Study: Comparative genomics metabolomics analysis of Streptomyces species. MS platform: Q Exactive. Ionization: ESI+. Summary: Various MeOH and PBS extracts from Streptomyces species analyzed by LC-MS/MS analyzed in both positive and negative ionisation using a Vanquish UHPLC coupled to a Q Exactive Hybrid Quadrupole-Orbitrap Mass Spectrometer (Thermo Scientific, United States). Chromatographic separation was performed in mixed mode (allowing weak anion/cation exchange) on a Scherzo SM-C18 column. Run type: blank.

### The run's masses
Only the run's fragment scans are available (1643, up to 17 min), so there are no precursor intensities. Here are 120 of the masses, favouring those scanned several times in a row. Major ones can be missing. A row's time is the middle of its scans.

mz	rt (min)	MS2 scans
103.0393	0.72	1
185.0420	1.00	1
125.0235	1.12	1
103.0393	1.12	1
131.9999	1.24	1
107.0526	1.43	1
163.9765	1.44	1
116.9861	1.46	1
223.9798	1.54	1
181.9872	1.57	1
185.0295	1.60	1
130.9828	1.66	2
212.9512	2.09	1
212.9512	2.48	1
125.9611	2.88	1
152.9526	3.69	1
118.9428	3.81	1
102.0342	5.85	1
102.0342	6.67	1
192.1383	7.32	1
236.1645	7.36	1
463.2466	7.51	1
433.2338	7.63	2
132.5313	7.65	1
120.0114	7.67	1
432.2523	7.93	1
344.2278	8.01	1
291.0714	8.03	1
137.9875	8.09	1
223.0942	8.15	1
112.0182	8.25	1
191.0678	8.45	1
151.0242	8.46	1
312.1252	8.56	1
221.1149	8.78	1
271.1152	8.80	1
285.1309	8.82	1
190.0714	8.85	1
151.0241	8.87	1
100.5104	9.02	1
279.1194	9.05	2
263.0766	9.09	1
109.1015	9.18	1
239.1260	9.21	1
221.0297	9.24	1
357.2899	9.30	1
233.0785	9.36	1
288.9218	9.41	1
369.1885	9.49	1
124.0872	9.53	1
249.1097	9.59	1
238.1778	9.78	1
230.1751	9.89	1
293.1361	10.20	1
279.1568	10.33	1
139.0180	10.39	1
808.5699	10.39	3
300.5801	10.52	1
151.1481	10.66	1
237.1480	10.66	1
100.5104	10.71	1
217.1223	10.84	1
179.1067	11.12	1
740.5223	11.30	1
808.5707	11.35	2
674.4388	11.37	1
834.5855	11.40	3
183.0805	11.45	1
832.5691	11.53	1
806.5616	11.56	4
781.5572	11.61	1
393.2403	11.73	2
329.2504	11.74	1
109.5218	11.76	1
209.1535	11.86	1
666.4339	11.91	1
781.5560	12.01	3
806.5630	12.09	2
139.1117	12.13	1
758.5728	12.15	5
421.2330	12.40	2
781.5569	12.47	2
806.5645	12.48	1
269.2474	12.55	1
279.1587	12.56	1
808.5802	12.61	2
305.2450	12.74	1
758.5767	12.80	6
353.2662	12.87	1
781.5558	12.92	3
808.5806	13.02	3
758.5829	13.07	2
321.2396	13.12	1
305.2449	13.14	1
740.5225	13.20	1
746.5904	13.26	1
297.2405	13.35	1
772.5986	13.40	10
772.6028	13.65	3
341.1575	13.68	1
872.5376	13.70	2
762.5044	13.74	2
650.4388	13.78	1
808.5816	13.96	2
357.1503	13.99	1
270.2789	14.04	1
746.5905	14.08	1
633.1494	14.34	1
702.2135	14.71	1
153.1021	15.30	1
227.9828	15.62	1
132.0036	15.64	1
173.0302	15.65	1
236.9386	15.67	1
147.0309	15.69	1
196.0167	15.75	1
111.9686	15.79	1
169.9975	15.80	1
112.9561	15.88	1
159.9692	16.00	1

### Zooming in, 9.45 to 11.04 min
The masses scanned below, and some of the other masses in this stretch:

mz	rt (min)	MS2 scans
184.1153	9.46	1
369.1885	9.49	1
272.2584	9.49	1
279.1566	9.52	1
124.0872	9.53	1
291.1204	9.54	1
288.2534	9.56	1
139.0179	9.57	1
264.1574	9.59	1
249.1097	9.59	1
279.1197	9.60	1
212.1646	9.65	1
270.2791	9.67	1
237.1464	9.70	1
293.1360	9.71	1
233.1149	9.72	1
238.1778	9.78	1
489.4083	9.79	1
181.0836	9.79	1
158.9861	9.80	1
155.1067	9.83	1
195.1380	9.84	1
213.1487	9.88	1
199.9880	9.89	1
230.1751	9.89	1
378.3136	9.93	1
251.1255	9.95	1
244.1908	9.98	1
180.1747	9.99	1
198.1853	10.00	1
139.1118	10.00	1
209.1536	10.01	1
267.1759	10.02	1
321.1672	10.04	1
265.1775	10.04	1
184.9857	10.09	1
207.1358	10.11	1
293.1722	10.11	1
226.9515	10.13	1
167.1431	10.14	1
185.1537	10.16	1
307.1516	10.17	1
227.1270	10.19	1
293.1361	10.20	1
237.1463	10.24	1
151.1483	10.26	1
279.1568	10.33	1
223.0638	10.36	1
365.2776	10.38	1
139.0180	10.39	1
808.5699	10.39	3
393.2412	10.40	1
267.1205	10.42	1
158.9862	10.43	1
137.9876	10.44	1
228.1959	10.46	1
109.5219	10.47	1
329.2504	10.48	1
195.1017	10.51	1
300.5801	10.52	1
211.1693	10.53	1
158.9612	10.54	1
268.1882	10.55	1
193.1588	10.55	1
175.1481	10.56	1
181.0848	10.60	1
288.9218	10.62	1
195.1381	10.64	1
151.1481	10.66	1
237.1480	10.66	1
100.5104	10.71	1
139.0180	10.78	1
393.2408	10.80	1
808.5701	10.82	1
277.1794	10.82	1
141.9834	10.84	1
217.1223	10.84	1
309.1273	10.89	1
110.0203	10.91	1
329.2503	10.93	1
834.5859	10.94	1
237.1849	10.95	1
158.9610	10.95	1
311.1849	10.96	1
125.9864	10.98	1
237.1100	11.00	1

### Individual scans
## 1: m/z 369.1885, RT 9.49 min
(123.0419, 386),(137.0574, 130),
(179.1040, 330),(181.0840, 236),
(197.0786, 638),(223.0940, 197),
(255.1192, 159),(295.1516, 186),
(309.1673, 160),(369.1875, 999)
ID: Unknown.

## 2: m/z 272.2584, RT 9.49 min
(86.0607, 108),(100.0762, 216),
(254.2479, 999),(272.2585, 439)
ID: Likely formula C16H33NO2 ([M+H]+, ion C16H34NO2+). Estimated probability 0.81.
Peak formulas, by exact mass: 272.2585 = C16H34NO2+ (precursor); 254.2479 = C16H32NO+ loss of H2O; 100.0762 = C5H10NO+; 86.0607 = C4H8NO+
Candidates for C16H33NO2 [M+H]+, with the chance of each: CCCCCCCCCCCCN1CCOC(O)C1 (in silico), p=0.11; other, p=0.89

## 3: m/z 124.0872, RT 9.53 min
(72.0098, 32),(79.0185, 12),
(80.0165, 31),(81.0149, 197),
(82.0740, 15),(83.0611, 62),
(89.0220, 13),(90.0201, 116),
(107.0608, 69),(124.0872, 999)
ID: Ion formula probably C6H10N3+.

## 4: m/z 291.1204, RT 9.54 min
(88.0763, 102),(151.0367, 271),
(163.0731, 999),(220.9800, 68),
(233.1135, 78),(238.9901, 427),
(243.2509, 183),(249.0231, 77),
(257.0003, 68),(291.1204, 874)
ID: Likely formula C14H20O5 ([M+Na]+, ion C14H20NaO5+). Estimated probability 0.97.
Peak formulas, by exact mass: 291.1204 = C14H20NaO5+ (precursor); 163.0731 = C8H12NaO2+; 151.0367 = C6H8NaO3+

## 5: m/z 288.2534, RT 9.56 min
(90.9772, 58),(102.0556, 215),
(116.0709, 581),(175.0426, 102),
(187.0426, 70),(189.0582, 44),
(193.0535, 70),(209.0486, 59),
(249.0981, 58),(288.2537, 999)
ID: [M+H]+ of C16H33NO3; probably 2-(dodecylamino)-3-hydroxybutanoic acid, CCCCCCCCCCCCNC(C(=O)O)C(C)O or a near isomer. This scan alone may not settle the call. Estimated probability 0.75.
Peak formulas, by exact mass: 288.2537 = C16H34NO3+ (precursor); 116.0709 = C5H10NO2+; 102.0556 = C4H8NO2+
Candidates for C16H33NO3 [M+H]+, with the chance of each: 2-(dodecylamino)-3-hydroxybutanoic acid, CCCCCCCCCCCCNC(C(=O)O)C(C)O, p=0.32; 3-[2-hydroxydodecyl(methyl)amino]propanoic acid, CCCCCCCCCCC(O)CN(C)CCC(=O)O, p=0.06; other, p=0.62

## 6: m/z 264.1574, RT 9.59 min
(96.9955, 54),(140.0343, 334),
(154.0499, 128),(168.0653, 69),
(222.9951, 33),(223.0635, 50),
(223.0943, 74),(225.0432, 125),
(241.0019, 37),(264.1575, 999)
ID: No confident match or formula.

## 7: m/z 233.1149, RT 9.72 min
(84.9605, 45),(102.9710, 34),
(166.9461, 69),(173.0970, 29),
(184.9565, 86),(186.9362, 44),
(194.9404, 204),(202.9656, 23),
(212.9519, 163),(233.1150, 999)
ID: Reads as inorganic or metal-containing ion. Estimated probability 0.80.

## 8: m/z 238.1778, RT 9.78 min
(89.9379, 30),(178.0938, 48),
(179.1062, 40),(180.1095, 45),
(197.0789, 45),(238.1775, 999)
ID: Ion formula probably C12H25NNaO2+. This ion alone may not settle the call.

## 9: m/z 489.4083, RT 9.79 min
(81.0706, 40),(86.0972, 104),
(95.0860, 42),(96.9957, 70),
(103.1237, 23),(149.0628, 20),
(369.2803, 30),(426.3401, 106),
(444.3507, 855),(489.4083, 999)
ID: Candidate ion formulas, none certain: C27H57N2O3S+, score 0.24.

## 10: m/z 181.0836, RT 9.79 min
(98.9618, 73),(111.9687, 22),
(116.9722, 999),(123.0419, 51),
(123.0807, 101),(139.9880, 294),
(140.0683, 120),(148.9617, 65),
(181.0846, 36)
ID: Ion formula probably C8H14NaO3+. The call may need more than this one scan. Much of the strong signal is not assigned to this ion.

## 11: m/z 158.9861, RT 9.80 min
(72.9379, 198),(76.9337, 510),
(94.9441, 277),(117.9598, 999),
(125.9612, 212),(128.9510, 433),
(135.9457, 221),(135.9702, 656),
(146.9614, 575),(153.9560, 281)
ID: Reads as inorganic or metal-containing ion. Estimated probability 0.80.

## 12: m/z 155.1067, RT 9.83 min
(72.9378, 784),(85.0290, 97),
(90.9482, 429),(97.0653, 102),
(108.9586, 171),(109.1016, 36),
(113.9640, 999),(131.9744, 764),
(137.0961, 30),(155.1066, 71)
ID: Likely formula C9H14O2 ([M+H]+, ion C9H15O2+). Much of the strong signal is not assigned to this ion.

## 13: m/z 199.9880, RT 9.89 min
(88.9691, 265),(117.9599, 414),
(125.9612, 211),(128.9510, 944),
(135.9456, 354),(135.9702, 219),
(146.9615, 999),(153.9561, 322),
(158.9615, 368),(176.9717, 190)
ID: Reads as inorganic or metal-containing ion. Estimated probability 0.80.

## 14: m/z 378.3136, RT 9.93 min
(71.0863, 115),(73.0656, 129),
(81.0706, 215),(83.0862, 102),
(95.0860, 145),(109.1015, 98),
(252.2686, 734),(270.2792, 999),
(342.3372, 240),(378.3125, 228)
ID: No confident match or formula.

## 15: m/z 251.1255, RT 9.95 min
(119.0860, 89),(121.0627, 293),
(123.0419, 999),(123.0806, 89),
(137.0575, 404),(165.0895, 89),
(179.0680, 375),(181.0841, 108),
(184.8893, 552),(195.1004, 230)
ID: Ion formula probably C12H20NaO4+. Estimated probability 0.59.
Peak formulas, by exact mass: 195.1004 = C9H16NaO3+ loss of C3H4O; 181.0841 = C8H14NaO3+ loss of C4H6O; 179.0680 = C8H12NaO3+ loss of C4H8O; 165.0895 = C8H14NaO2+ loss of C4H6O2; 137.0575 = C6H10NaO2+; 123.0806 = C8H11O+; 123.0419 = C5H8NaO2+; 121.0627 = C6H10NaO+; 119.0860 = C9H11+

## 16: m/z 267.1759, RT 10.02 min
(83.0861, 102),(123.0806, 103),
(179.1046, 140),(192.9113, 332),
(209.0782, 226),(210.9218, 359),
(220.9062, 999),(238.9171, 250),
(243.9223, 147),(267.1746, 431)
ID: Unassigned.

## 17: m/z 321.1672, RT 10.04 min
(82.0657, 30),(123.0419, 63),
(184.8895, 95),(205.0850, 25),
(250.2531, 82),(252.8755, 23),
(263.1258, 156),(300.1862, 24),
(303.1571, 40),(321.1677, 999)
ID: Mass differences fit H2O to 303.1571.

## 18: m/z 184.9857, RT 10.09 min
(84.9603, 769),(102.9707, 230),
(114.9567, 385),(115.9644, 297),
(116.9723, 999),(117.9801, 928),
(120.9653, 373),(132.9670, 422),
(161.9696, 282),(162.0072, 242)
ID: Reads as inorganic or metal-containing ion. Estimated probability 0.80.

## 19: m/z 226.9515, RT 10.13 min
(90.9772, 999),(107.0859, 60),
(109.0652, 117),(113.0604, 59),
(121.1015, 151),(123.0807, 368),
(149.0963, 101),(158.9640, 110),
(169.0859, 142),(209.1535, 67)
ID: No annotation.

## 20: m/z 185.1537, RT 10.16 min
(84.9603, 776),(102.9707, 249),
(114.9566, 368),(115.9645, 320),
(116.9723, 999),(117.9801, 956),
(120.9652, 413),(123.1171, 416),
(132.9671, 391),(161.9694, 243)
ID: The ion is C11H21O2+. This ion alone may not settle the call. Much of the strong signal is not assigned to this ion.

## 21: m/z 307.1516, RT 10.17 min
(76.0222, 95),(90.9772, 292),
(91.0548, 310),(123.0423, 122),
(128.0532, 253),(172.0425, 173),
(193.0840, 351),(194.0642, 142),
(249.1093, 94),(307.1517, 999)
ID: Not annotated.

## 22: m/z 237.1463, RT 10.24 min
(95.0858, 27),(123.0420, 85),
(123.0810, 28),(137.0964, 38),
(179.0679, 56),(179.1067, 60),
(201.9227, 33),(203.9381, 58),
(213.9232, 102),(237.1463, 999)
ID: Not annotated.

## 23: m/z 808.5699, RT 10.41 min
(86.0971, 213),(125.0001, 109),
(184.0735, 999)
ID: Tentatively CCCCCCCCCCCCCCCC(=O)OCC(COP(=O)([O-])OCC[N+](C)(C)C)OC(=O)CCCCCCCC1OOC(CCCCCCCC)O1 or a related isomer (C42H82NO11P, [M+H]+). Estimated probability 0.53. Likely class: Glycerophospholipids.
Peak formulas, by exact mass: 184.0735 = C5H15NO4P+; 125.0001 = C2H6O4P+; 86.0971 = C5H12N+
Candidates for C42H82NO11P [M+H]+, with the chance of each: CCCCCCCCCCCCCCCC(=O)OCC(COP(=O)([O-])OCC[N+](C)(C)C)OC(=O)CCCCCCCC1OOC(CCCCCCCC)O1, p=0.33; other, p=0.67

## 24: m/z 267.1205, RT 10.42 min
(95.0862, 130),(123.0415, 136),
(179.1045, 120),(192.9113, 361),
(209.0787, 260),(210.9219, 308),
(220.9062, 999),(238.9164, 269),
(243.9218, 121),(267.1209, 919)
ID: Likely formula C12H20O5 ([M+Na]+, ion C12H20NaO5+).

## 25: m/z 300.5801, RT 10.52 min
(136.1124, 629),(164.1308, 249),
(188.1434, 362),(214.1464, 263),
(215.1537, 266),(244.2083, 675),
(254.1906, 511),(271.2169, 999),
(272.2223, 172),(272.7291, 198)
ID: No annotation.

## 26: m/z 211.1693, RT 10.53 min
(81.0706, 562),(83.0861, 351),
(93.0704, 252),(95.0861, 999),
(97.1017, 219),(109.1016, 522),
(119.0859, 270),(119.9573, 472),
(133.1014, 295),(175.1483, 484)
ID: Likely the lipid FA 13:1;O (C13H24O3, [M+H-H2O]+). Estimated probability 0.71.
Peak formulas, by exact mass: 175.1483 = C13H19+ loss of 2 H2O; 133.1014 = C10H13+; 109.1016 = C8H13+; 97.1017 = C7H13+; 95.0861 = C7H11+; 93.0704 = C7H9+; 83.0861 = C6H11+; 81.0706 = C6H9+

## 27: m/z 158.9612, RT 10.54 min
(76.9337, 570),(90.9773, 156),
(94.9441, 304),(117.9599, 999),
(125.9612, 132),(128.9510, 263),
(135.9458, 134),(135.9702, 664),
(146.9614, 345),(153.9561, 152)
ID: Reads as inorganic or metal-containing ion. Estimated probability 0.80.

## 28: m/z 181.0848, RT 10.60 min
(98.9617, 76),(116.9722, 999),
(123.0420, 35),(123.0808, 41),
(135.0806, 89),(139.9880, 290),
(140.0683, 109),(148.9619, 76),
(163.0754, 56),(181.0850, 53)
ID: Likely formula C10H12O3 ([M+H]+, ion C10H13O3+). Much of the strong signal is not assigned to this ion.

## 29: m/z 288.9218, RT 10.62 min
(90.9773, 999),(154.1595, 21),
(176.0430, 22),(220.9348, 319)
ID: Reads as inorganic or metal-containing ion. Estimated probability 0.65.

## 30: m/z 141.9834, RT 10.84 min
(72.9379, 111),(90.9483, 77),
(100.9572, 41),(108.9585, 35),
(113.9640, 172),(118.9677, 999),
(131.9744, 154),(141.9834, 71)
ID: Reads as inorganic or metal-containing ion. Estimated probability 0.80.

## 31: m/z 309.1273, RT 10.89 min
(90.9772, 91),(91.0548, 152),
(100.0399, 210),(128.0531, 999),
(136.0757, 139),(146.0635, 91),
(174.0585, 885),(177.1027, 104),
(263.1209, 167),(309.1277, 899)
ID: [M+H]+ of C15H20N2O3S, probably benzylpenilloic acid, CC1(C)SC(CNC(=O)Cc2ccccc2)NC1C(=O)O. Estimated probability 0.77. Likely class: Carboxylic acids and derivatives.
Peak formulas, by exact mass: 309.1277 = C15H21N2O3S+ (precursor); 177.1027 = C10H13N2O+; 174.0585 = C7H12NO2S+; 146.0635 = C6H12NOS+; 136.0757 = C8H10NO+; 128.0531 = C6H10NS+; 100.0399 = C4H6NO2+; 91.0548 = C7H7+ benzyl/tropylium
Candidates for C15H20N2O3S [M+H]+, with the chance of each: benzylpenilloic acid, CC1(C)SC(CNC(=O)Cc2ccccc2)NC1C(=O)O, p=0.77; other, p=0.23

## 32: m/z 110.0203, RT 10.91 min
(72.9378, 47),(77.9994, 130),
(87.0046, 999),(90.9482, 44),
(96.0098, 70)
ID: Reads as inorganic or metal-containing ion. This scan alone may not settle the call. Estimated probability 0.90.

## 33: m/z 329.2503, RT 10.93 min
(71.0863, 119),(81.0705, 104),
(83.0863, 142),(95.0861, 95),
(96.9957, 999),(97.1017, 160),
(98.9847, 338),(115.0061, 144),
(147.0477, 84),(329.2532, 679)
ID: Unassigned.

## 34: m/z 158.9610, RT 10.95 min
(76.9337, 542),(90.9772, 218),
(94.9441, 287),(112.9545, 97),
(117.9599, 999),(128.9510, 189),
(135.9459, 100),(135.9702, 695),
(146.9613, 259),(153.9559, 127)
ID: Reads as inorganic or metal-containing ion. Estimated probability 0.80.

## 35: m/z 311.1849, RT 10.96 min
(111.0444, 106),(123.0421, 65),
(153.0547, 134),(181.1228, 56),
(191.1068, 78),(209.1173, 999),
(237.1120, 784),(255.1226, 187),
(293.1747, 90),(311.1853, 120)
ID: Likely formula C17H26O5 ([M+H]+, ion C17H27O5+). Estimated probability 0.88.
Peak formulas, by exact mass: 311.1853 = C17H27O5+ (precursor); 209.1173 = C12H17O3+; 191.1068 = C12H15O2+; 181.1228 = C11H17O2+; 153.0547 = C8H9O3+; 111.0444 = C6H7O2+

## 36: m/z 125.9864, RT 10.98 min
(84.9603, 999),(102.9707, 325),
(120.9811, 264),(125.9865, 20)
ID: Likely calcium adduct ion: CaC3H4NO2+. Estimated probability 0.65.

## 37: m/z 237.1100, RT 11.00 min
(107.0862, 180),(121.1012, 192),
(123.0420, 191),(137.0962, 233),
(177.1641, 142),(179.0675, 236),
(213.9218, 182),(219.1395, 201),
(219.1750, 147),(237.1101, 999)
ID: Ion formula probably C11H18NaO4+. The call may need more than this one scan. Estimated probability 0.67.
Peak formulas, by exact mass: 237.1101 = C11H18NaO4+ (precursor); 137.0962 = C9H13O+; 123.0420 = C5H8NaO2+; 121.1012 = C9H13+; 107.0862 = C8H11+

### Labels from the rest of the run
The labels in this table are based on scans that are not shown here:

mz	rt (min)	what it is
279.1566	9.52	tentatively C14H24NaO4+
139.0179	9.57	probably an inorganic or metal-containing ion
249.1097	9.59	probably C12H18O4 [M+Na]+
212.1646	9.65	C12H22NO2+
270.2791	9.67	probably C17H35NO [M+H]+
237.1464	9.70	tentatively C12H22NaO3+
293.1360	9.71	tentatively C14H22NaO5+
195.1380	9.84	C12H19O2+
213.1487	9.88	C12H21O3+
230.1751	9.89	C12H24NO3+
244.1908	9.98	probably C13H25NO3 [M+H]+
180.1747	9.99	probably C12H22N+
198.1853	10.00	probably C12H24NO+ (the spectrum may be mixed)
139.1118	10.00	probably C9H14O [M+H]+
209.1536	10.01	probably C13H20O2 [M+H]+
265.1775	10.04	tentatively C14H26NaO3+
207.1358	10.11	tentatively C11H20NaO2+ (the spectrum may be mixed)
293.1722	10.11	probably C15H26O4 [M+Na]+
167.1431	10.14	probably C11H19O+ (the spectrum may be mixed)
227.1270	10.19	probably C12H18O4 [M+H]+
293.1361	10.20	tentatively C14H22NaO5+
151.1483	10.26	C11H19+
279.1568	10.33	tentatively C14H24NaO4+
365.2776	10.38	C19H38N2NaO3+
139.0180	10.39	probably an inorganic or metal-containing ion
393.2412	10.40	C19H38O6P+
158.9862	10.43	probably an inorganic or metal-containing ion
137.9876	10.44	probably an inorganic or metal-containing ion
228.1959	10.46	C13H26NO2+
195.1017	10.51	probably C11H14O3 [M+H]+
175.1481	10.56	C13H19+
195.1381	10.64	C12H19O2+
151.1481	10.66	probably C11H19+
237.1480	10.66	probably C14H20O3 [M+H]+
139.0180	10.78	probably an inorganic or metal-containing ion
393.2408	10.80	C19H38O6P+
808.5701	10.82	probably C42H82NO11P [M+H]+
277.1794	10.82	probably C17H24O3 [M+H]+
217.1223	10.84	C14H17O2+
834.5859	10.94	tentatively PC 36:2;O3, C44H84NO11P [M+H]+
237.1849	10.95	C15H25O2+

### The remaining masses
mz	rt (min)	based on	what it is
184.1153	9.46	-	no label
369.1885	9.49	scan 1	no label
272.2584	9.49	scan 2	probably C16H33NO2 [M+H]+
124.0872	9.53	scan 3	tentatively C6H10N3+
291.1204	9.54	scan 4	probably C14H20O5 [M+Na]+
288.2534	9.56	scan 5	likely 2-(dodecylamino)-3-hydroxybutanoic acid or an isomer, C16H33NO3 [M+H]+
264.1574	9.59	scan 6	no label
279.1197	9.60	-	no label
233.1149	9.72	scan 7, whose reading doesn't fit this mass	no label
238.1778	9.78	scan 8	tentatively C12H25NNaO2+
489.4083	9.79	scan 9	no label
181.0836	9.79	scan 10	tentatively C8H14NaO3+ (the spectrum may be mixed)
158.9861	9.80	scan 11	probably an inorganic or metal-containing ion
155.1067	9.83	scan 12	probably C9H14O2 [M+H]+ (the spectrum may be mixed)
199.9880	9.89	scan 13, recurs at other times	probably an inorganic or metal-containing ion (perhaps background, or a peak's tail)
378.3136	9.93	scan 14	no label
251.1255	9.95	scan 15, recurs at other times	tentatively C12H20NaO4+ (perhaps background, or a peak's tail)
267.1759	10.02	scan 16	no label
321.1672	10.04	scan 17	no label
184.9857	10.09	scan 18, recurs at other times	probably an inorganic or metal-containing ion (perhaps background, or a peak's tail)
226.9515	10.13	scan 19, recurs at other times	no label (perhaps background, or a peak's tail)
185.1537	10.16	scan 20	probably C11H21O2+ (the spectrum may be mixed)
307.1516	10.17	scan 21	no label
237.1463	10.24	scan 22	no label
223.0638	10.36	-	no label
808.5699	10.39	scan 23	tentatively CCCCCCCCCCCCCCCC(=O)OCC(COP(=O)([O-])OCC[N+](C)(C)C)OC(=O)CCCCCCCC1OOC(CCCCCCCC)O1 or an isomer, C42H82NO11P [M+H]+
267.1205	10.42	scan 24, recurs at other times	probably C12H20O5 [M+Na]+ (perhaps background, or a peak's tail)
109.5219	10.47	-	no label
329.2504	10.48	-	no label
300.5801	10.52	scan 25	no label
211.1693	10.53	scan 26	likely FA 13:1;O, C13H24O3 [M+H-H2O]+
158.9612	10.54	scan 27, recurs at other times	probably an inorganic or metal-containing ion (perhaps background, or a peak's tail)
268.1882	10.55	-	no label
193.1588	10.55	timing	probably [M+H-2H2O]+ of the molecule that gives 211.1693 (likely FA 13:1;O)
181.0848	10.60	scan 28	probably C10H12O3 [M+H]+ (the spectrum may be mixed)
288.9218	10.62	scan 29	probably an inorganic or metal-containing ion
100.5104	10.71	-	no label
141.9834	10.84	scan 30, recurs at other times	probably an inorganic or metal-containing ion (perhaps background, or a peak's tail)
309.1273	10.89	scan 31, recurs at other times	likely benzylpenilloic acid, C15H20N2O3S [M+H]+ (perhaps background, or a peak's tail)
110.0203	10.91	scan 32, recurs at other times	probably an inorganic or metal-containing ion (perhaps background, or a peak's tail)
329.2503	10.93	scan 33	no label
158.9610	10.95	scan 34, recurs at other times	probably an inorganic or metal-containing ion (perhaps background, or a peak's tail)
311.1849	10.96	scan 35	probably C17H26O5 [M+H]+
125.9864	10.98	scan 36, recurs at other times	probably a calcium adduct ion (perhaps background, or a peak's tail)
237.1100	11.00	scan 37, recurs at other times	tentatively C11H18NaO4+ (perhaps background, or a peak's tail)

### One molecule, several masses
- At 10.53 min, 2 masses probably come from one molecule, likely FA 13:1;O (C13H24O3): 211.1693 [M+H-H2O]+ and 193.1588 [M+H-2H2O]+.